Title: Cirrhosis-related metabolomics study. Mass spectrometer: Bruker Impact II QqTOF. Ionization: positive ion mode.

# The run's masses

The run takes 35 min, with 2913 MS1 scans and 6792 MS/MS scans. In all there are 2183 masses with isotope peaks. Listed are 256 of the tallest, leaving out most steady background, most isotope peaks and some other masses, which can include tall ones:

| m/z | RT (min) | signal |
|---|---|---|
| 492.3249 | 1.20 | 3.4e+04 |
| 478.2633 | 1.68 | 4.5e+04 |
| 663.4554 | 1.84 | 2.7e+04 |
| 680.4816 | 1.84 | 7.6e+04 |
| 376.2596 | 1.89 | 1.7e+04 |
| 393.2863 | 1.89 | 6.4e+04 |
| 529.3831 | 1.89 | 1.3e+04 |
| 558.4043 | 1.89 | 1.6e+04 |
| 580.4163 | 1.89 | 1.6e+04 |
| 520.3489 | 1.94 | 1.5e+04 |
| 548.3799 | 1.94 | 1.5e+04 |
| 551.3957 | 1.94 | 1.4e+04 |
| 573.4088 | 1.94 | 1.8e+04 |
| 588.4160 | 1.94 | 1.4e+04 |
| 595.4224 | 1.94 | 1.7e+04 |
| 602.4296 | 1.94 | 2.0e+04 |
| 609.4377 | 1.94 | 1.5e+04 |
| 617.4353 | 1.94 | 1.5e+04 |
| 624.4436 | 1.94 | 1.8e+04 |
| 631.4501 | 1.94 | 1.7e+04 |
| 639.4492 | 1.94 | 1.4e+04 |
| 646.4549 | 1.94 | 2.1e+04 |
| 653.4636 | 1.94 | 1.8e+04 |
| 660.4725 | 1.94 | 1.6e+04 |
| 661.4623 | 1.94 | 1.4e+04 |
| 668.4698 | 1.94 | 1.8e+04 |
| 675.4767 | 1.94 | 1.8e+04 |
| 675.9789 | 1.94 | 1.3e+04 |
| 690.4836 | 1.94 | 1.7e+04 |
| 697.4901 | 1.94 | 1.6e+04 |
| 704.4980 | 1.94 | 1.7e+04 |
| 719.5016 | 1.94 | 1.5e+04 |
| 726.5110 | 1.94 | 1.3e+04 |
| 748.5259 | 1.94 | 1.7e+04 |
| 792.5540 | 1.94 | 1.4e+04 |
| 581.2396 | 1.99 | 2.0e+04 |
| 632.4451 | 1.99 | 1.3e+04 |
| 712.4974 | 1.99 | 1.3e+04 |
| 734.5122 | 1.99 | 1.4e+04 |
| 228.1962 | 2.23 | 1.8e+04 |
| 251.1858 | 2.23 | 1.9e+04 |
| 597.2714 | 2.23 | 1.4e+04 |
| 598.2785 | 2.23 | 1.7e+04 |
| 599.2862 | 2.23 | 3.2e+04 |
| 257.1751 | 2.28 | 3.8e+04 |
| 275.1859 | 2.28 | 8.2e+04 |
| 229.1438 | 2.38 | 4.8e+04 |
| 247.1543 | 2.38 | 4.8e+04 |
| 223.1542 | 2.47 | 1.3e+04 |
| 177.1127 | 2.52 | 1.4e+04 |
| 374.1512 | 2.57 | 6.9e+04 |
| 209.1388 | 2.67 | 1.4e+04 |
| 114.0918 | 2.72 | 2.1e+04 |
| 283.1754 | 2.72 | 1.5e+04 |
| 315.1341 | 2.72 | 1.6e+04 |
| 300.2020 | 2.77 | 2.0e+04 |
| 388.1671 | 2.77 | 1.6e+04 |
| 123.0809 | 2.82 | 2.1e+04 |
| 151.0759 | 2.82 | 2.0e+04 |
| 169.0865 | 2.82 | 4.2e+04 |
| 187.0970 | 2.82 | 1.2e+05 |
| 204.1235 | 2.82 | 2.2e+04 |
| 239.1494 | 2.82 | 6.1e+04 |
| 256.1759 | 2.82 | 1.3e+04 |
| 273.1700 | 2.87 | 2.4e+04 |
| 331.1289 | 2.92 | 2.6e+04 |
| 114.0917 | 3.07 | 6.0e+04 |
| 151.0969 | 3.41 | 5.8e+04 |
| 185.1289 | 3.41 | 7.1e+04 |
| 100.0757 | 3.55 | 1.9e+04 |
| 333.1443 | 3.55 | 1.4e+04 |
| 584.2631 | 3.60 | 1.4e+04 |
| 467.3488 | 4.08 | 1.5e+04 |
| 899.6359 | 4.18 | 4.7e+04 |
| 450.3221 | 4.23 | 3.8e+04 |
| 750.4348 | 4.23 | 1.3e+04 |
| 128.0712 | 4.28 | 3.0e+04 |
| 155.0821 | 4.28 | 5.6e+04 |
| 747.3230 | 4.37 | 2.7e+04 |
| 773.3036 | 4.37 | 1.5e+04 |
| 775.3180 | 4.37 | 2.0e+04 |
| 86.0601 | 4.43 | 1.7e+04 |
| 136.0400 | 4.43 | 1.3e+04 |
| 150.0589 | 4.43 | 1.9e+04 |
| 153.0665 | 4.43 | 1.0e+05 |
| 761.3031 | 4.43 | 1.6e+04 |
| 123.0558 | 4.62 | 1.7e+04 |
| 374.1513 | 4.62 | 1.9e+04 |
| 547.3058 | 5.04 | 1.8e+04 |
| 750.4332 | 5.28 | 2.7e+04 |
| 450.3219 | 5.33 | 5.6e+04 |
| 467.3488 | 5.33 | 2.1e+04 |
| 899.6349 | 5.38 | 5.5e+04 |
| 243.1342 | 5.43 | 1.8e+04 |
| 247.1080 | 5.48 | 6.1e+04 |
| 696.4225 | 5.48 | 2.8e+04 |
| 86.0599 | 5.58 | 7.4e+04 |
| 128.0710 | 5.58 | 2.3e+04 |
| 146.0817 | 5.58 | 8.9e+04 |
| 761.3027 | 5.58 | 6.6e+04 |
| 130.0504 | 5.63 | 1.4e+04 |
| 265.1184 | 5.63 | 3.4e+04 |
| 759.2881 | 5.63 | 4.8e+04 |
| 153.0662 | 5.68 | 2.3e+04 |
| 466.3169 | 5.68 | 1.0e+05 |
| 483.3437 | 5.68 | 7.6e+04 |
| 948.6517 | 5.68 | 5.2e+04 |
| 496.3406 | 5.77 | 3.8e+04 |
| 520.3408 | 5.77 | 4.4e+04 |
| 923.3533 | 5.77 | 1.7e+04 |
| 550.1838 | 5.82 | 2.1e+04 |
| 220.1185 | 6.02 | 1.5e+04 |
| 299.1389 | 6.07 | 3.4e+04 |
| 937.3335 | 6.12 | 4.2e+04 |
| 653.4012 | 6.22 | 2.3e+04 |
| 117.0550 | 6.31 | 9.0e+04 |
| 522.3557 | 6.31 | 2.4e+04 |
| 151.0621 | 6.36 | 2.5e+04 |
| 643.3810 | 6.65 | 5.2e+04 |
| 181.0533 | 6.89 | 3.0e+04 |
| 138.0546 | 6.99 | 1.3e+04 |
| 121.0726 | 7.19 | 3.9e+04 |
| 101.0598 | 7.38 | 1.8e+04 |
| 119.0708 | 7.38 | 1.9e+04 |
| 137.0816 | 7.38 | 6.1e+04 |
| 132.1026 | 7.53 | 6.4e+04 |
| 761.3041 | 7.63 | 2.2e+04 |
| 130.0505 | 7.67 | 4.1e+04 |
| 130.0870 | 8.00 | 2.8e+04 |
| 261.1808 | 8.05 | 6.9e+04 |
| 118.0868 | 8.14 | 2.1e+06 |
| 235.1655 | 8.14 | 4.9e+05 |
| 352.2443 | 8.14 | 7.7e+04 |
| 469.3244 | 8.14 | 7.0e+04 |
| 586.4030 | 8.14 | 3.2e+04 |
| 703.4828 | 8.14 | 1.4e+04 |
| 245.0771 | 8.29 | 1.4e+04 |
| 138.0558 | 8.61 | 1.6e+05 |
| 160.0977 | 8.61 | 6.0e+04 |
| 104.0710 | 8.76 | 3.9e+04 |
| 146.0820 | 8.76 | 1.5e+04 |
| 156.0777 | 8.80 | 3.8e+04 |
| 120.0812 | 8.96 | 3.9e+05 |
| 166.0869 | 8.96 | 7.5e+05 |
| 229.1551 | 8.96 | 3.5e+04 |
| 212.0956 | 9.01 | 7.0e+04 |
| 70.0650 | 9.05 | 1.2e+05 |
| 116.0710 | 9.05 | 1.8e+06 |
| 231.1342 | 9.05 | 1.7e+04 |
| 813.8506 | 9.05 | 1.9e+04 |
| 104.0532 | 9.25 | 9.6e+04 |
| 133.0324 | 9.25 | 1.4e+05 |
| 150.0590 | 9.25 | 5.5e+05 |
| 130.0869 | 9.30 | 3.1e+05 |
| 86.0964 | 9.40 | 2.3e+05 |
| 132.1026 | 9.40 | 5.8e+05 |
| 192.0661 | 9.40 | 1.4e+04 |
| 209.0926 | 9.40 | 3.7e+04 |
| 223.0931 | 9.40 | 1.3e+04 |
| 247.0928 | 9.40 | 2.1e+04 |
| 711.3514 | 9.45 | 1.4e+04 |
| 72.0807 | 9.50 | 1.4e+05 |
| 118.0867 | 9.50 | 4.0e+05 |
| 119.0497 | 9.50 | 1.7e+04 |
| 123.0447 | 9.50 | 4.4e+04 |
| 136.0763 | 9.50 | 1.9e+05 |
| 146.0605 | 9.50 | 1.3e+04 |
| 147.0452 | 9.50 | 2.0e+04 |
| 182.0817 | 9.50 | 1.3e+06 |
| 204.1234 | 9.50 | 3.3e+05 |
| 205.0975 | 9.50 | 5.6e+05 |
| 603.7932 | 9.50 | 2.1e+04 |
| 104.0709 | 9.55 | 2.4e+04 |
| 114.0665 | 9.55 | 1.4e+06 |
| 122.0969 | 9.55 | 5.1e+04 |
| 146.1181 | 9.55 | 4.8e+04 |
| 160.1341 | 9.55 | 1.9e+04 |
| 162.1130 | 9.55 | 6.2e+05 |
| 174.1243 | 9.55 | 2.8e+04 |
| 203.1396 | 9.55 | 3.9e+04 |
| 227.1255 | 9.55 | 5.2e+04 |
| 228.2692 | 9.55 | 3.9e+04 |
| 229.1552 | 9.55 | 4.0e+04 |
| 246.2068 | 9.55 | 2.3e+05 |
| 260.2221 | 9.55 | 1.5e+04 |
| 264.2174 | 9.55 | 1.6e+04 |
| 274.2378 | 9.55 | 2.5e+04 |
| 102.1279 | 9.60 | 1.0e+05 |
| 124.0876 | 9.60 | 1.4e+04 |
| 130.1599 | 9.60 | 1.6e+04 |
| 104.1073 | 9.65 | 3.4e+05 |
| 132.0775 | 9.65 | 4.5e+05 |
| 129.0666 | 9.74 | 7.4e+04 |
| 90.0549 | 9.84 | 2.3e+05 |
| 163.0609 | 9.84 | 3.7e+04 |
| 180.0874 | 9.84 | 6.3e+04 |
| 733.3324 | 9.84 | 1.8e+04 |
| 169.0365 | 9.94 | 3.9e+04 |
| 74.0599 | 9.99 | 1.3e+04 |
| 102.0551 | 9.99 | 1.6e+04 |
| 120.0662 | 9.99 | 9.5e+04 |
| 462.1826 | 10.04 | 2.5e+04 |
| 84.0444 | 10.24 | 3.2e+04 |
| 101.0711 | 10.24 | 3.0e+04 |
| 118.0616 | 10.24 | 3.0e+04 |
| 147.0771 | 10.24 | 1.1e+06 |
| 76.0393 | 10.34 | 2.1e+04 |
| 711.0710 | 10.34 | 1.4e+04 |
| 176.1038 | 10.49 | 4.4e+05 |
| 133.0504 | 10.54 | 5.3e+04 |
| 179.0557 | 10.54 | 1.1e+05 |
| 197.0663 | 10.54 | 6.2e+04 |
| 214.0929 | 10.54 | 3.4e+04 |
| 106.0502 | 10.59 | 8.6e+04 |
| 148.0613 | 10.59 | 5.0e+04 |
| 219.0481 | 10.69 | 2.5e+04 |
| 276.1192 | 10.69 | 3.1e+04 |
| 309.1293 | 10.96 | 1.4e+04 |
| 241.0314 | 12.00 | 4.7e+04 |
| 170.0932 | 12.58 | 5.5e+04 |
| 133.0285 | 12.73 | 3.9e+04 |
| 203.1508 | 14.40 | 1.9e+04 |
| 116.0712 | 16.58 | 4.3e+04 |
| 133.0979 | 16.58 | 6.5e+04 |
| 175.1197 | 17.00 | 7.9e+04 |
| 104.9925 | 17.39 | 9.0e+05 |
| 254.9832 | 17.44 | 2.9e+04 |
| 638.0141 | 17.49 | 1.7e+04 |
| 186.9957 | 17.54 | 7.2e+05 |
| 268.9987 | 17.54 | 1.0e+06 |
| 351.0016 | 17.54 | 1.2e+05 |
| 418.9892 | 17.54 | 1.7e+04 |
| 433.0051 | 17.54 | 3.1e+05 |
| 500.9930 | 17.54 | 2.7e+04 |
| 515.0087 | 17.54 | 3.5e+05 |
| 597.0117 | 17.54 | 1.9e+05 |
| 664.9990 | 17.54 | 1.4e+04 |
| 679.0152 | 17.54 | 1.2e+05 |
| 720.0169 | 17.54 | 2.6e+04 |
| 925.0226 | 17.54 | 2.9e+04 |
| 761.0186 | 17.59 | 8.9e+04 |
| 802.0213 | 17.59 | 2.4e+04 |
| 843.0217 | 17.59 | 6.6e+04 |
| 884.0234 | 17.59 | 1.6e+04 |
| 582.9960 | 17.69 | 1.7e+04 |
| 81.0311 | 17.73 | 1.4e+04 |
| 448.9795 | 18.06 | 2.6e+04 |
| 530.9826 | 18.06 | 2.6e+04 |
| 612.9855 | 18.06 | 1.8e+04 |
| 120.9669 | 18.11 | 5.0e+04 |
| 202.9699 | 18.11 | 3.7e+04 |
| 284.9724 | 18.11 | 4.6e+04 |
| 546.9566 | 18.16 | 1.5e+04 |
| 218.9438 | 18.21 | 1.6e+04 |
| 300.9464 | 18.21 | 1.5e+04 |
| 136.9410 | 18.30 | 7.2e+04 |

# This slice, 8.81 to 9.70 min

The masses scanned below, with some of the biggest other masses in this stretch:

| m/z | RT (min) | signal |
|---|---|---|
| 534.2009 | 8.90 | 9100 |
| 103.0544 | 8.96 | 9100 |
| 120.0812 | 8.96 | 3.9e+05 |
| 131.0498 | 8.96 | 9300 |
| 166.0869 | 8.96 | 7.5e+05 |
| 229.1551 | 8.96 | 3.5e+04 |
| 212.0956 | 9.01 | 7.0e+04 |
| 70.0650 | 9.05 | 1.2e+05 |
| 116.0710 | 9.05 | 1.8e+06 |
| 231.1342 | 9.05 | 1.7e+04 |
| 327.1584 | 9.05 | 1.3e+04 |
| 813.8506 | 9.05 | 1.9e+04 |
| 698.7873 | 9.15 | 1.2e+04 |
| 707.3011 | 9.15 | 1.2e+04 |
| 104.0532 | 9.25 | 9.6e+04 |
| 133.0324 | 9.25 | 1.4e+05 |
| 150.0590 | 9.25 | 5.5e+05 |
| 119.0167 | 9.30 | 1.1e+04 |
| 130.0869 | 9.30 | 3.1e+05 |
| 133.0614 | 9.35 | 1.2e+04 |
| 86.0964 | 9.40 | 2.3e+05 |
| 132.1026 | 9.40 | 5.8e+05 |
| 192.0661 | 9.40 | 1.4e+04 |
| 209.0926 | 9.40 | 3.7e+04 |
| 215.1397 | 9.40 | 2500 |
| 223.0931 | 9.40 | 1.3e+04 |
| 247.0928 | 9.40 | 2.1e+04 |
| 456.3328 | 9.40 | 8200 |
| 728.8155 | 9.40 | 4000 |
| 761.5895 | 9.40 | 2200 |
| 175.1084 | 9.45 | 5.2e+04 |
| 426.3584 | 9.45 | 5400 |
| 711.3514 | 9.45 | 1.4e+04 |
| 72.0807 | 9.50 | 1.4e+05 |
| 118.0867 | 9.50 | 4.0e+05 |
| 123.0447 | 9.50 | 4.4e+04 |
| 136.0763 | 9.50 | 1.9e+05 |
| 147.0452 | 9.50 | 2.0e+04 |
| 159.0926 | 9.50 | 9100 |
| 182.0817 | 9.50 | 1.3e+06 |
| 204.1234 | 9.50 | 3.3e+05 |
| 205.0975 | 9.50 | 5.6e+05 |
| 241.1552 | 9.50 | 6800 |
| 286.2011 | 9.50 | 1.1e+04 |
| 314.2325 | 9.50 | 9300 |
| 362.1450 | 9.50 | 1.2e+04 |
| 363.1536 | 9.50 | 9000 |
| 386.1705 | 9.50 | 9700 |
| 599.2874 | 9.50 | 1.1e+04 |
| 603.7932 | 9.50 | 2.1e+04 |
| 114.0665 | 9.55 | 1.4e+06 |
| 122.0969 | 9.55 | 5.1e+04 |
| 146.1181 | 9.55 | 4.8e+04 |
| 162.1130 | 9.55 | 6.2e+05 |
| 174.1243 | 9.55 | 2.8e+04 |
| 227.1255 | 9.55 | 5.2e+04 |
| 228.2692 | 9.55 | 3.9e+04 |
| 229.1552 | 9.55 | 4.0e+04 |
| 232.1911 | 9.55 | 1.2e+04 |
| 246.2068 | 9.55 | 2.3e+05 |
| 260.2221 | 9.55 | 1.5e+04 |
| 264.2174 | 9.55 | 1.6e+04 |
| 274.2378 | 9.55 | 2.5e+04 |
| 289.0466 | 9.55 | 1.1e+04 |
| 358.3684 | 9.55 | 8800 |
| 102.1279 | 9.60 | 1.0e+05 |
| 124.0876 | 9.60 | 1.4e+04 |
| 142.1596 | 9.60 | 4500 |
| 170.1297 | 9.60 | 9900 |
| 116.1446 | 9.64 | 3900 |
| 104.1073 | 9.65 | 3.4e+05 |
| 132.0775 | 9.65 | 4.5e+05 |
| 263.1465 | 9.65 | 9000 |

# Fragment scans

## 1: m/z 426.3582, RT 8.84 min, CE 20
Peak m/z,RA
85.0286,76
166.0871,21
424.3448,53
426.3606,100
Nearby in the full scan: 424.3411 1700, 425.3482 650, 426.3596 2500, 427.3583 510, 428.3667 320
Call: Best ion formula, uncertain: C25H48NO4+.
Annotated peaks:
- 85.0286: C4H5O2+
- 166.0871: C9H12NO2+
- 426.3606: C25H48NO4+ (precursor)

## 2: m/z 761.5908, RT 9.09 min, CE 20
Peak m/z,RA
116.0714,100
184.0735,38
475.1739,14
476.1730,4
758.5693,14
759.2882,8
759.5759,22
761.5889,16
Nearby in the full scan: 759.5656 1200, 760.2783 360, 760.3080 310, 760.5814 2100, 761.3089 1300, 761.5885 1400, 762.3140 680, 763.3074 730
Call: Probably PC 34:1, C42H82NO8P, as [M+H]+. The selected precursor is its M+1 isotope peak.

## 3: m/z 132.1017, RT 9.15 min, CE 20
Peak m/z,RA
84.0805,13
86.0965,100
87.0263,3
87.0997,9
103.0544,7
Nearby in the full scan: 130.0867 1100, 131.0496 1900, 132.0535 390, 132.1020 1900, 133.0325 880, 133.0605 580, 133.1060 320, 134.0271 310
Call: Likely formula C6H13NO2 ([M+H]+, ion C6H14NO2+). Class: Carboxylic acids and derivatives.
Annotated peaks:
- 84.0805: C5H10N+ (loss of CH4O2)
- 86.0965: C5H12N+ (loss of CH2O2)
Chance of each structure for C6H13NO2 [M+H]+:
- 21% Leucine, CC(C)CC(N)C(=O)O
- 7% Isoleucine, CCC(C)C(N)C(=O)O
- 4% N-Methylvaline, CNC(C(=O)O)C(C)C
- 68% none of these

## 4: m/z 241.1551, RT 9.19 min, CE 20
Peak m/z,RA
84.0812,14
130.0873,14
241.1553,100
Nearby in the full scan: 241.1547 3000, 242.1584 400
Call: Best ion formula, uncertain: C12H21N2O3+. This scan alone may not settle the call.
Annotated peaks:
- 84.0812: C5H10N+ (loss of C7H11NO3)
- 130.0873: C6H12NO2+ (loss of C6H9NO)
- 241.1553: C12H21N2O3+ (precursor)

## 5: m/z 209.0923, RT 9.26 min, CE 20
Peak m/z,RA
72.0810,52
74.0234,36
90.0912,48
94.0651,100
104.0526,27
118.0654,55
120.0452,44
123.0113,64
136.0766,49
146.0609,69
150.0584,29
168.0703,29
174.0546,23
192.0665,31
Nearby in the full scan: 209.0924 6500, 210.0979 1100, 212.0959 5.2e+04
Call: C10H12N2O3, seen as [M+H]+; assigned to Kynurenine, Nc1ccccc1C(=O)CC(N)C(=O)O. Class: Organooxygen compounds.
Annotated peaks:
- 72.0810: C4H10N+ (loss of C6H3NO3)
- 74.0234: C2H4NO2+ (loss of C8H9NO)
- 94.0651: C6H8N+ from *c1ccccc1N
- 118.0654: C8H8N+ (loss of C2H5NO3)
- 120.0452: C7H6NO+ from *C(=O)c1ccccc1N
- 136.0766: C8H10NO+ from *CC(=O)c1ccccc1N
- 146.0609: C9H8NO+ (loss of CH5NO2)
- 174.0546: C10H8NO2+ (loss of H2O + NH3)
- 192.0665: C10H10NO3+ (loss of NH3)
Chance of each structure for C10H12N2O3 [M+H]+:
- 100% Kynurenine, Nc1ccccc1C(=O)CC(N)C(=O)O
- 0% none of these

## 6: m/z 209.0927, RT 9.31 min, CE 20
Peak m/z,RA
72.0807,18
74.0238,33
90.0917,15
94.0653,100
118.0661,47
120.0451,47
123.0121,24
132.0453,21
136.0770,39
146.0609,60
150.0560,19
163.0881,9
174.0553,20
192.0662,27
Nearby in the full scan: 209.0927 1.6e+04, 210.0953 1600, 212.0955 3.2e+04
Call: C10H12N2O3, seen as [M+H]+. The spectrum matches Kynurenine, Nc1ccccc1C(=O)CC(N)C(=O)O (MSI level 2). Belongs to Organic oxygen compounds / Organooxygen compounds.
Annotated peaks:
- 74.0238: C2H4NO2+ (loss of C8H9NO)
- 94.0653: C6H8N+ from *c1ccccc1N
- 118.0661: C8H8N+ (loss of C2H5NO3)
- 120.0451: C7H6NO+ from *C(=O)c1ccccc1N
- 132.0453: C8H6NO+ (loss of C2H7NO2)
- 136.0770: C8H10NO+ from *CC(=O)c1ccccc1N
- 146.0609: C9H8NO+ (loss of CH5NO2)
- 150.0560: C8H8NO2+ (loss of C2H5NO)
- 174.0553: C10H8NO2+ (loss of H2O + NH3)
- 192.0662: C10H10NO3+ (loss of NH3)

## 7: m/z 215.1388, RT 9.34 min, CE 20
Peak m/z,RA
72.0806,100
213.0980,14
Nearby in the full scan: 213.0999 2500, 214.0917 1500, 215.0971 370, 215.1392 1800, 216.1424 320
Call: Best ion formula, uncertain: C10H19N2O3+.
Annotated peaks:
- 72.0806: C4H10N+ (loss of C6H9NO3)

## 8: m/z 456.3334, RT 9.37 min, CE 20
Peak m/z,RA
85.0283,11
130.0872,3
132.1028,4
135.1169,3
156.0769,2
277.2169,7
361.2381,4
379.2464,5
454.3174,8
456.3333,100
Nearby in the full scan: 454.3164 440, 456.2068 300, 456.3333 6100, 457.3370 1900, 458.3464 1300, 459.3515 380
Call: Best ion formula, uncertain: C25H46NO6+. This spectrum alone may not be enough to confirm it.
Annotated peaks:
- 85.0283: C4H5O2+
- 130.0872: C6H12NO2+
- 132.1028: C6H14NO2+
- 135.1169: C10H15+
- 277.2169: C18H29O2+ (loss of C7H17NO4)
- 361.2381: C22H33O4+
- 379.2464: C22H35O5+
- 456.3333: C25H46NO6+ (precursor)

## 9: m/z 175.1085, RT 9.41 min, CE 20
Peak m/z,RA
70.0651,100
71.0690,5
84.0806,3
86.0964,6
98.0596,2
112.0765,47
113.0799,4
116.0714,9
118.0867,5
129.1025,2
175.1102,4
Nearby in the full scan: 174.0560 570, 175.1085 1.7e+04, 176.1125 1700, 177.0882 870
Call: The ion is C7H15N2O3+. Class: Carboxylic acids and derivatives.
Annotated peaks:
- 70.0651: C4H8N+ (loss of C3H7NO3)
- 86.0964: C5H12N+ (loss of C2H3NO3)
- 112.0765: C6H10NO+ (loss of CH5NO2)
- 116.0714: C5H10NO2+ (loss of C2H5NO)
- 118.0867: C5H12NO2+ (loss of C2H3NO)
- 175.1102: C7H15N2O3+ (precursor)
Chance of each structure:
- 21% N-acetylproline, CC(=O)N1CCCC1C(=O)O as [M+NH4]+
- 7% N-Alpha-Acetyl-Ornithine, CC(=O)NC(CCCN)C(=O)O as [M+H]+
- 72% none of these

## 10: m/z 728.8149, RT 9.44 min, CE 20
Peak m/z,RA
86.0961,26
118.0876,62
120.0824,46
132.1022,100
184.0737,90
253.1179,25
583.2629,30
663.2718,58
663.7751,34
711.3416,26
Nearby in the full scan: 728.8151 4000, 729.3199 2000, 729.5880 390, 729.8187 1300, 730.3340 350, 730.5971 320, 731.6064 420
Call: Likely multiply charged ion. Another ion of the same compound would help confirm this.

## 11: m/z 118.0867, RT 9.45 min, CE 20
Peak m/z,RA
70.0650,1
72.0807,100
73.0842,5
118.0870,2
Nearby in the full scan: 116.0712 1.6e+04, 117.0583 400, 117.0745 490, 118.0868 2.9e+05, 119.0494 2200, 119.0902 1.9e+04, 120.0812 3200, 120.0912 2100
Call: The ion is C5H12NO2+. Class: Carboxylic acids and derivatives.
Annotated peaks:
- 72.0807: C4H10N+ (loss of CH2O2)
- 118.0870: C5H12NO2+ (precursor)

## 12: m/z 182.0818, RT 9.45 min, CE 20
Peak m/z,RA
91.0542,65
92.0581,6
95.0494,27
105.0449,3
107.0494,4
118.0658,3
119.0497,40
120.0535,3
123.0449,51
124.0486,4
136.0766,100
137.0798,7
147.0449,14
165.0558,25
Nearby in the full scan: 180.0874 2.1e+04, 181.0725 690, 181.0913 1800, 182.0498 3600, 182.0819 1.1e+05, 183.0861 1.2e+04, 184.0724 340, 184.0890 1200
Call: Level 2: Tyrosine | C9H11NO3 | [M+H]+ | c1(O)ccc(CC(N)C(=O)O)cc1. (Organic acids and derivatives > Carboxylic acids and derivatives).
Annotated peaks:
- 91.0542: C7H7+ (loss of C2H5NO3)
- 95.0494: C6H7O+ (loss of C3H5NO2)
- 107.0494: C7H7O+ (loss of C2H5NO2)
- 118.0658: C8H8N+ (loss of CH2O2 + H2O)
- 119.0497: C8H7O+ (loss of CH5NO2)
- 123.0449: C7H7O2+ (loss of C2H5NO)
- 136.0766: C8H10NO+ (loss of CH2O2)
- 147.0449: C9H7O2+ (loss of H2O + NH3)
- 165.0558: C9H9O3+ (loss of NH3)

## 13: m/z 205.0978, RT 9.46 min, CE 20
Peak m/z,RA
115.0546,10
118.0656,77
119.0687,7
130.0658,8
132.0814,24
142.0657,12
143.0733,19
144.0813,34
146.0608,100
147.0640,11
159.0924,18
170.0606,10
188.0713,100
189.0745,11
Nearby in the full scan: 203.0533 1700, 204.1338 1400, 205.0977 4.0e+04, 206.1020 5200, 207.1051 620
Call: Putatively Tryptophan (C11H12N2O2, [M+H]+): NC(Cc1c[nH]c2ccccc12)C(=O)O. (Organoheterocyclic compounds / Indoles and derivatives).
Annotated peaks:
- 115.0546: C9H7+ (loss of C2H6N2O2)
- 118.0656: C8H8N+ from *c1c[nH]c2ccccc12
- 130.0658: C9H8N+ indolylmethyl (quinolinium)
- 132.0814: C9H10N+ from *Cc1c[nH]c2ccccc12
- 142.0657: C10H8N+ (loss of CH5NO2)
- 144.0813: C10H10N+ (loss of CH3NO2)
- 146.0608: C9H8NO+ (loss of C2H5NO)
- 159.0924: C10H11N2+ tryptophan immonium
- 170.0606: C11H8NO+ (loss of H2O + NH3)
- 188.0713: C11H10NO2+ (loss of NH3)

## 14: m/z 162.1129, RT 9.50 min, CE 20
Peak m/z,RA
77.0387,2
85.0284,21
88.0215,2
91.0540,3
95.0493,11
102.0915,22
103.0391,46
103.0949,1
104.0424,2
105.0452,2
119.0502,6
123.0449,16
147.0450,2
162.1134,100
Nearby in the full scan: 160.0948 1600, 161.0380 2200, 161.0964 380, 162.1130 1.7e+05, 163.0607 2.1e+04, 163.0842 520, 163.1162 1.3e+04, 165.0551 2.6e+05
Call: The ion is C7H16NO3+.
Annotated peaks:
- 77.0387: C6H5+
- 85.0284: C4H5O2+
- 91.0540: C7H7+
- 95.0493: C6H7O+
- 102.0915: C5H12NO+ (loss of C2H4O2)
- 103.0391: C4H7O3+ (loss of C3H9N)
- 162.1134: C7H16NO3+ (precursor)

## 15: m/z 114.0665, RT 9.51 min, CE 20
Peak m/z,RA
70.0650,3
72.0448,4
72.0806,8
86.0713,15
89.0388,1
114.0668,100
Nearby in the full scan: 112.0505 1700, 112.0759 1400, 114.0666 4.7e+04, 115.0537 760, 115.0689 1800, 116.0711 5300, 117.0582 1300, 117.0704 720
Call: The ion is C4H8N3O+. May be an in-source fragment.
Annotated peaks:
- 72.0448: C3H6NO+ (loss of CH2N2)
- 86.0713: C3H8N3+ (loss of CO)
- 114.0668: C4H8N3O+ (precursor)

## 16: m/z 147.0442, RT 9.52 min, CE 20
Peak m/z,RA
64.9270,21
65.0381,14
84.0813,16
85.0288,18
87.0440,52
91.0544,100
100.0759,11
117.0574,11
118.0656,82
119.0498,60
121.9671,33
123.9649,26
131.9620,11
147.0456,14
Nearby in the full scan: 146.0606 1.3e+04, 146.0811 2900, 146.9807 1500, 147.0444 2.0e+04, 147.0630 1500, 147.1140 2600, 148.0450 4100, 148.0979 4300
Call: Elutes with scan 12, whose fragments include this mass, so it may be a piece formed before the scan. Without that clue: Precursor loses CO to 119.0498. Small ions: 84.0813 C5H10N+. Formula: undetermined. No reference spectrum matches.

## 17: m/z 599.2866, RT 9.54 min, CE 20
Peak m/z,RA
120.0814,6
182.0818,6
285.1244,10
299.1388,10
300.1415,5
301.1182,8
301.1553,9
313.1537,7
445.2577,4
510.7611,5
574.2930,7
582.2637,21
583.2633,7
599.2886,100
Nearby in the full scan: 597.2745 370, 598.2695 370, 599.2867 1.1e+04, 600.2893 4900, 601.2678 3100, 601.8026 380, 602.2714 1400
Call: Best ion formula, uncertain: C34H39N4O6+.
Annotated peaks:
- 120.0814: C8H10N+
- 182.0818: C9H12NO3+
- 285.1244: C16H17N2O3+
- 300.1415: C21H18NO+
- 301.1553: C17H21N2O3+
- 582.2637: C34H36N3O6+ (loss of NH3)
- 599.2886: C34H39N4O6+ (precursor)

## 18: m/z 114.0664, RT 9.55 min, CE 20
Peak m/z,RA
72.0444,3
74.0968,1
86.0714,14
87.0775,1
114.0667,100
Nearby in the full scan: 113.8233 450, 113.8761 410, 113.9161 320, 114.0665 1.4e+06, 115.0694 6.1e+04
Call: The ion is C4H8N3O+. May be an in-source fragment.
Annotated peaks:
- 72.0444: C3H6NO+ (loss of CH2N2)
- 86.0714: C3H8N3+ (loss of CO)
- 114.0667: C4H8N3O+ (precursor)

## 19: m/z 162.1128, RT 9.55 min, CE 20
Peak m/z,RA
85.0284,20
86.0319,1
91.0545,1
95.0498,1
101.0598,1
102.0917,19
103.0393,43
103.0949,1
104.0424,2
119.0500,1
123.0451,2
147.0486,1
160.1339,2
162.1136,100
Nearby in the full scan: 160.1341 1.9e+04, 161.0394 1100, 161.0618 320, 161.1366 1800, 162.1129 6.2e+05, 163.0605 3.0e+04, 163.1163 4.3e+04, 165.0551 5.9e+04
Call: The ion is C7H16NO3+.
Annotated peaks:
- 85.0284: C4H5O2+
- 102.0917: C5H12NO+ (loss of C2H4O2)
- 103.0393: C4H7O3+ (loss of C3H9N)
- 162.1136: C7H16NO3+ (precursor)

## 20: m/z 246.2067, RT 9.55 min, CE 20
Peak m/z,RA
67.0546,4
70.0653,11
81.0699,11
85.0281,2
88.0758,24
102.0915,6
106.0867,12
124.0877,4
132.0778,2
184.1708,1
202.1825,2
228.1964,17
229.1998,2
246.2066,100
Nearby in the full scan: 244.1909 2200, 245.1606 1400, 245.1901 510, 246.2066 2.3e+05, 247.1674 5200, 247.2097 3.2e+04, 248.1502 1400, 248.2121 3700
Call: Likely formula C13H27NO3 ([M+H]+, ion C13H28NO3+).
Annotated peaks:
- 67.0546: C5H7+
- 70.0653: C4H8N+ (loss of C9H20O3)
- 81.0699: C6H9+
- 85.0281: C4H5O2+
- 88.0758: C4H10NO+ (loss of C9H18O2)
- 102.0915: C5H12NO+ (loss of C8H16O2)
- 106.0867: C4H12NO2+ (loss of C9H16O)
- 184.1708: C11H22NO+ (loss of C2H6O2)
- 202.1825: C11H24NO2+ (loss of C2H4O)
- 228.1964: C13H26NO2+ (loss of H2O)
- 246.2066: C13H28NO3+ (precursor)

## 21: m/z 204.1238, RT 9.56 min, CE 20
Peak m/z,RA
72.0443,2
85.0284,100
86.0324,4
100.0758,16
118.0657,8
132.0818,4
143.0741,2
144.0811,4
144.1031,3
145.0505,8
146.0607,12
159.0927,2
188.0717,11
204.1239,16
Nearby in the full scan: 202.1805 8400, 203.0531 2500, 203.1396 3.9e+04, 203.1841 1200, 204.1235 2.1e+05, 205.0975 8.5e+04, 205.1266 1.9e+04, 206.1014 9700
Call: The ion is C9H18NO4+.
Annotated peaks:
- 85.0284: C4H5O2+ (loss of C5H13NO2)
- 100.0758: C5H10NO+ (loss of C4H8O3)
- 118.0657: C8H8N+
- 145.0505: C6H9O4+ (loss of C3H9N)
- 204.1239: C9H18NO4+ (precursor)

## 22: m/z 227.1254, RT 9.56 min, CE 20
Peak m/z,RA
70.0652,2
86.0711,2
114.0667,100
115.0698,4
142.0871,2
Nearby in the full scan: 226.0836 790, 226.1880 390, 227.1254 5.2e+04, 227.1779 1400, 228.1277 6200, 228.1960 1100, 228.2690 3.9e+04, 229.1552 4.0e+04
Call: The ion is C8H15N6O2+.
Annotated peaks:
- 114.0667: C4H8N3O+ (loss of C4H7N3O)

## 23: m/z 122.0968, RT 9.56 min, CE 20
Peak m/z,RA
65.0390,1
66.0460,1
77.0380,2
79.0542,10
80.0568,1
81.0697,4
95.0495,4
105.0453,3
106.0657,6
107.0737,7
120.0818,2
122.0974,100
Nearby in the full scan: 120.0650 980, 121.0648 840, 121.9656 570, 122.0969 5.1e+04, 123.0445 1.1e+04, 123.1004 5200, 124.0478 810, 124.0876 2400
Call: The ion is C8H12N+.
Annotated peaks:
- 65.0390: C5H5+ (loss of C3H7N)
- 77.0380: C6H5+ (loss of C2H7N)
- 79.0542: C6H7+ (loss of C2H5N)
- 81.0697: C6H9+ (loss of C2H3N)
- 106.0657: C7H8N+ (loss of CH4)
- 122.0974: C8H12N+ (precursor)

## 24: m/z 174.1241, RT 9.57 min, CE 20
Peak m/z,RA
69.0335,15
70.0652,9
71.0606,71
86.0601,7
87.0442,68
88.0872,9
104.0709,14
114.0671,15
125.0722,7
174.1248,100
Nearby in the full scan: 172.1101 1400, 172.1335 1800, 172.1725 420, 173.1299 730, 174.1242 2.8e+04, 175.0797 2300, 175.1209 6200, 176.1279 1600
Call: Likely formula C7H15N3O2 ([M+H]+, ion C7H16N3O2+).
Annotated peaks:
- 69.0335: C4H5O+ (loss of C3H11N3O)
- 70.0652: C4H8N+ (loss of C3H8N2O2)
- 71.0606: C3H7N2+ (loss of C4H9NO2)
- 86.0601: C4H8NO+ (loss of C3H8N2O)
- 87.0442: C4H7O2+ (loss of C3H9N3)
- 88.0872: C3H10N3+ (loss of C4H6O2)
- 104.0709: C4H10NO2+ (loss of C3H6N2)
- 114.0671: C4H8N3O+ (loss of C3H8O)
- 125.0722: C6H9N2O+
- 174.1248: C7H16N3O2+ (precursor)
Chance of each structure for C7H15N3O2 [M+H]+:
- 13% 4-[[amino(dimethylamino)methylidene]amino]butanoic acid, CN(C)C(N)=NCCCC(=O)O
- 87% none of these

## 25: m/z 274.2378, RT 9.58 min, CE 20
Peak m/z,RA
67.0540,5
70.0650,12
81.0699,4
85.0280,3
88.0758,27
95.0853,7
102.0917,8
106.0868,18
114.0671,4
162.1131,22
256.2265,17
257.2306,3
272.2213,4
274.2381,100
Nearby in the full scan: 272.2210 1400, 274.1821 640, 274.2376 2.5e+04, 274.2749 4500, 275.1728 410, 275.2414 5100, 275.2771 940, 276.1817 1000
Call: The ion is C15H32NO3+.
Annotated peaks:
- 67.0540: C5H7+
- 70.0650: C4H8N+
- 81.0699: C6H9+
- 85.0280: C4H5O2+
- 88.0758: C4H10NO+ (loss of C11H22O2)
- 95.0853: C7H11+
- 102.0917: C5H12NO+ (loss of C10H20O2)
- 106.0868: C4H12NO2+ (loss of C11H20O)
- 162.1131: C7H16NO3+ (loss of C8H16)
- 256.2265: C15H30NO2+ (loss of H2O)
- 274.2381: C15H32NO3+ (precursor)

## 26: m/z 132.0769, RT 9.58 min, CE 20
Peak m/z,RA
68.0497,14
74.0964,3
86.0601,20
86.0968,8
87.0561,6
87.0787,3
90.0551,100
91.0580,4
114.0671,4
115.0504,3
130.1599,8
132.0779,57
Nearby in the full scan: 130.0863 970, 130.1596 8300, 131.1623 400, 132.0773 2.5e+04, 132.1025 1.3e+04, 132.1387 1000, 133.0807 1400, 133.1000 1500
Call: Neutral formula C4H9N3O2 ([M+H]+); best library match Creatine, SMILES CN(CC(=O)O)C(=N)N. Compound class: Organic acids and derivatives / Carboxylic acids and derivatives.
Annotated peaks:
- 87.0561: C3H7N2O+ (loss of CH3NO)
- 90.0551: C3H8NO2+ (loss of CH2N2)
- 114.0671: C4H8N3O+ (loss of H2O)
- 115.0504: C4H7N2O2+ (loss of NH3)
- 132.0779: C4H10N3O2+ (precursor)

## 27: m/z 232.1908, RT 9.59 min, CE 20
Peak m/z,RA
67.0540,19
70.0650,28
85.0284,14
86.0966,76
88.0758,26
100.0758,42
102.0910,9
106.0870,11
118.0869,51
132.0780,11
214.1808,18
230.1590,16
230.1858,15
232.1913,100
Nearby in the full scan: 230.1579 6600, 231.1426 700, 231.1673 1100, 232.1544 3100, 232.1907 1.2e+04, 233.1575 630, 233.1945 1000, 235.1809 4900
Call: Best ion formula, uncertain: C12H26NO3+.
Annotated peaks:
- 67.0540: C5H7+
- 70.0650: C4H8N+ (loss of C8H18O3)
- 85.0284: C4H5O2+
- 86.0966: C5H12N+ (loss of C7H14O3)
- 88.0758: C4H10NO+ (loss of C8H16O2)
- 100.0758: C5H10NO+ (loss of C7H16O2)
- 102.0910: C5H12NO+ (loss of C7H14O2)
- 106.0870: C4H12NO2+ (loss of C8H14O)
- 118.0869: C5H12NO2+ (loss of C7H14O)
- 214.1808: C12H24NO2+ (loss of H2O)

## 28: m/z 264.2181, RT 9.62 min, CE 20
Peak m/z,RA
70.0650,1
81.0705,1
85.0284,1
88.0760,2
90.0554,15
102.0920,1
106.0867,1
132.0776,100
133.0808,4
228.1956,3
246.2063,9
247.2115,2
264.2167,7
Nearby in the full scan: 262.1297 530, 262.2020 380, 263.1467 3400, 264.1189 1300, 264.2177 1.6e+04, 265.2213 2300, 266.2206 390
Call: Best ion formula, uncertain: C13H30NO4+. Another ion of the same compound would help confirm this.
Annotated peaks:
- 90.0554: C3H8NO2+ (loss of C10H22O2)
- 246.2063: C13H28NO3+ (loss of H2O)
- 264.2167: C13H30NO4+ (precursor)

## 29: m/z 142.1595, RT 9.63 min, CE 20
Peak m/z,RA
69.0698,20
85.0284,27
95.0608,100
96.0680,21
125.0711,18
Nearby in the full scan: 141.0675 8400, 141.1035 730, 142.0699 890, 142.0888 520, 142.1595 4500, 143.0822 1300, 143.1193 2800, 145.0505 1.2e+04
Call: The ion is C9H20N+. Much of the strong signal is not assigned to this ion.

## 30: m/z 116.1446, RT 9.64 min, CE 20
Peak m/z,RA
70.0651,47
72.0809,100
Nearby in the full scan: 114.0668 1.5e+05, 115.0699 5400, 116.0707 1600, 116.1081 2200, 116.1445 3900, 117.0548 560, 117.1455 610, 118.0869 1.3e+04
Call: The ion is C7H18N+. This scan alone may not settle the call. The spectrum may be mixed.
Annotated peaks:
- 72.0809: C4H10N+ (loss of C3H8)
Chance of each structure for C7H17N [M+H]+:
- 28% Tuaminoheptane, CCCCCC(C)N
- 14% Heptylamine, CCCCCCCN
- 6% 3,4-dimethylpentan-1-amine, CC(C)C(C)CCN
- 52% none of these

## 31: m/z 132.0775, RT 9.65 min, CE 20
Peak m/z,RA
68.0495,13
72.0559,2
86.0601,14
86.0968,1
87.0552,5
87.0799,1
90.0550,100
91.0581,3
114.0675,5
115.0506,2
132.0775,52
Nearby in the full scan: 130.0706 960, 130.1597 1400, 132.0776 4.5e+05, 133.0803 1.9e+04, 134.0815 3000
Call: [M+H]+ of Creatine (C4H9N3O2); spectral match. CN(CC(=O)O)C(=N)N. Class: Organic acids and derivatives > Carboxylic acids and derivatives.
Annotated peaks:
- 87.0552: C3H7N2O+ (loss of CH3NO)
- 90.0550: C3H8NO2+ (loss of CH2N2)
- 114.0675: C4H8N3O+ (loss of H2O)
- 115.0506: C4H7N2O2+ (loss of NH3)
- 132.0775: C4H10N3O2+ (precursor)

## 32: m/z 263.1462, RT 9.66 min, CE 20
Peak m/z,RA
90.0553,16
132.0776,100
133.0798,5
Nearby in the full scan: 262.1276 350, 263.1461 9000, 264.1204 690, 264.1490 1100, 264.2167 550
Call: Appears at about the same time as scan 26, and together they fit one molecule, C4H9N3O2, as [M+H]+ there and [2M+H]+ here. The ion is then C8H19N6O4+.
Annotated peaks:
- 90.0553: C3H8NO2+ (loss of C5H11N5O2)
- 132.0776: C4H10N3O2+ (loss of C4H9N3O2)

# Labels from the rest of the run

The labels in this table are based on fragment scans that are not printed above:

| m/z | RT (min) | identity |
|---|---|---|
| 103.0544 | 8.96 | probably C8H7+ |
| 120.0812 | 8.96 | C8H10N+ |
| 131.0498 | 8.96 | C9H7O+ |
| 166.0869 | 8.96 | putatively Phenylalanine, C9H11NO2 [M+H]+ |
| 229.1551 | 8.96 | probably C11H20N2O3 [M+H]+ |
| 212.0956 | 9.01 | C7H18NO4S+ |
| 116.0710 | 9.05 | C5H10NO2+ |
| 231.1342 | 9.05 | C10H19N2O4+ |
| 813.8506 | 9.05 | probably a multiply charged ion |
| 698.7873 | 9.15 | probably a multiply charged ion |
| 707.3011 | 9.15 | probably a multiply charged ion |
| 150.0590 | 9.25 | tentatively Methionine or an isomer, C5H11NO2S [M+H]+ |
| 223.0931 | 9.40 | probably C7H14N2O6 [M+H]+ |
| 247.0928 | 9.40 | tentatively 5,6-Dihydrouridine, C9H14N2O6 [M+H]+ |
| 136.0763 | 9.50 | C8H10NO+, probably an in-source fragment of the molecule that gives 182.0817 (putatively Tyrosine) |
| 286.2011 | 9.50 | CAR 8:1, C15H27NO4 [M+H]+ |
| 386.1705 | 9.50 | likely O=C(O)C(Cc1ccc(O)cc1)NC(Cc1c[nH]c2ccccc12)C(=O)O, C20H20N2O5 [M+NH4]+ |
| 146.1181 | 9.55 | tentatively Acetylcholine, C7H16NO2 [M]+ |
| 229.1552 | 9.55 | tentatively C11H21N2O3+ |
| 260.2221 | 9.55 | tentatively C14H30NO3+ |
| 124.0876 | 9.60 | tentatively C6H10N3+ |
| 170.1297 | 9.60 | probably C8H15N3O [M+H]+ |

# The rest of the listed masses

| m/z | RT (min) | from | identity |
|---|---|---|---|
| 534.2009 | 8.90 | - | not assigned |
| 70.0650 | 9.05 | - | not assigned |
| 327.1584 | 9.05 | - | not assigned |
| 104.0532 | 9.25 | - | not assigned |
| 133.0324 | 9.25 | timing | probably [M+H-NH3]+ of the molecule that gives 150.0590 (tentatively Methionine or an isomer) |
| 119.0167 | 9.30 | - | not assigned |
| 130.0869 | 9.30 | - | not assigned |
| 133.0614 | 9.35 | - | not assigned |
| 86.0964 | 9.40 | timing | probably an in-source fragment of the molecule that gives 132.1026 (C6H13NO2) |
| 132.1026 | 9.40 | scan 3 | probably C6H13NO2 [M+H]+ |
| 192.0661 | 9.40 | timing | probably [M+H-NH3]+ of the molecule that gives 209.0926 (Kynurenine) |
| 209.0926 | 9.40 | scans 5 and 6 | Kynurenine, C10H12N2O3 [M+H]+ |
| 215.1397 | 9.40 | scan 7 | tentatively C10H19N2O3+ |
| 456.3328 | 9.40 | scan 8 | tentatively C25H46NO6+ |
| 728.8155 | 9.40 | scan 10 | probably a multiply charged ion |
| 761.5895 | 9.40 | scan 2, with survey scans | probably an isotope peak of 760.5840 |
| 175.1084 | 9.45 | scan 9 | C7H15N2O3+ |
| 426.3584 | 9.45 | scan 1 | tentatively C25H48NO4+ |
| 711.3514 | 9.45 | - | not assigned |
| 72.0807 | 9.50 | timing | probably an in-source fragment of the molecule that gives 118.0867 (C5H12NO2+) |
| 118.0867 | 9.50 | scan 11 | C5H12NO2+ |
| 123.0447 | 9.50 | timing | probably an in-source fragment of the molecule that gives 182.0817 (putatively Tyrosine) |
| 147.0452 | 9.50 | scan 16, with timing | probably an in-source fragment of the molecule that gives 182.0817 (putatively Tyrosine) |
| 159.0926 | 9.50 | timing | probably an in-source fragment of the molecule that gives 205.0975 (putatively Tryptophan) |
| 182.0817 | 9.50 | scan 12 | putatively Tyrosine, C9H11NO3 [M+H]+ |
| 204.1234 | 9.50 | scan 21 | C9H18NO4+ |
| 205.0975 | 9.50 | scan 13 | putatively Tryptophan, C11H12N2O2 [M+H]+ |
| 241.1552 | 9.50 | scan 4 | tentatively C12H21N2O3+ |
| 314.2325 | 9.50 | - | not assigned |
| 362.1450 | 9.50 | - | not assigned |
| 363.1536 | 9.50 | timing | probably [2M+H]+ of the molecule that gives 182.0817 (putatively Tyrosine) |
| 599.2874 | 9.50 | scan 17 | tentatively C34H39N4O6+ |
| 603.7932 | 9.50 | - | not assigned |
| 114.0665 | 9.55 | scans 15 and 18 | C4H8N3O+ |
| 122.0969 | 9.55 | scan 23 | C8H12N+ |
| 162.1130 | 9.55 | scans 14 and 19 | C7H16NO3+ |
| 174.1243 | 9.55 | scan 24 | probably C7H15N3O2 [M+H]+ |
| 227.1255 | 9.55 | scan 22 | C8H15N6O2+ |
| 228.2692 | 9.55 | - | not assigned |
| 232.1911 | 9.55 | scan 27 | tentatively C12H26NO3+ |
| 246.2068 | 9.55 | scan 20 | probably C13H27NO3 [M+H]+ |
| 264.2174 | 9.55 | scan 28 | tentatively C13H30NO4+ |
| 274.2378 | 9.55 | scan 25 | C15H32NO3+ |
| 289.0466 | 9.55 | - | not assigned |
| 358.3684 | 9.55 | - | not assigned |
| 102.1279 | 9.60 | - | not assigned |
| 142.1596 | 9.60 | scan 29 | probably C9H20N+ (the spectrum may be mixed) |
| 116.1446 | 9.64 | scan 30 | probably C7H18N+ (the spectrum may be mixed) |
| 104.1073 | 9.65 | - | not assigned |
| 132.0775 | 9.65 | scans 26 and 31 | putatively Creatine, C4H9N3O2 [M+H]+ |
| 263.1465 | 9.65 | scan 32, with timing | probably [2M+H]+ of the molecule that gives 132.0775 (putatively Creatine) |

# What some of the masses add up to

- At 9.25 min, 2 masses probably come from one molecule, tentatively Methionine or an isomer (C5H11NO2S): 150.0590 [M+H]+ and 133.0324 [M+H-NH3]+.
- At 9.40 min, 2 masses probably come from one molecule, Kynurenine (C10H12N2O3): 209.0926 [M+H]+ and 192.0661 [M+H-NH3]+.
- At 9.40 min, 2 masses probably come from one molecule, C6H13NO2: 132.1026 [M+H]+ and 86.0964 fragment.
- At 9.50 min, 5 masses probably come from one molecule, putatively Tyrosine (C9H11NO3): 182.0817 [M+H]+, 363.1536 [2M+H]+, 123.0447 fragment, 136.0763 fragment and 147.0452 fragment.
- At 9.50 min, 2 masses probably come from one molecule, putatively Tryptophan (C11H12N2O2): 205.0975 [M+H]+ and 159.0926 fragment.
- At 9.65 min, 2 masses probably come from one molecule, putatively Creatine (C4H9N3O2): 132.0775 [M+H]+ and 263.1465 [2M+H]+.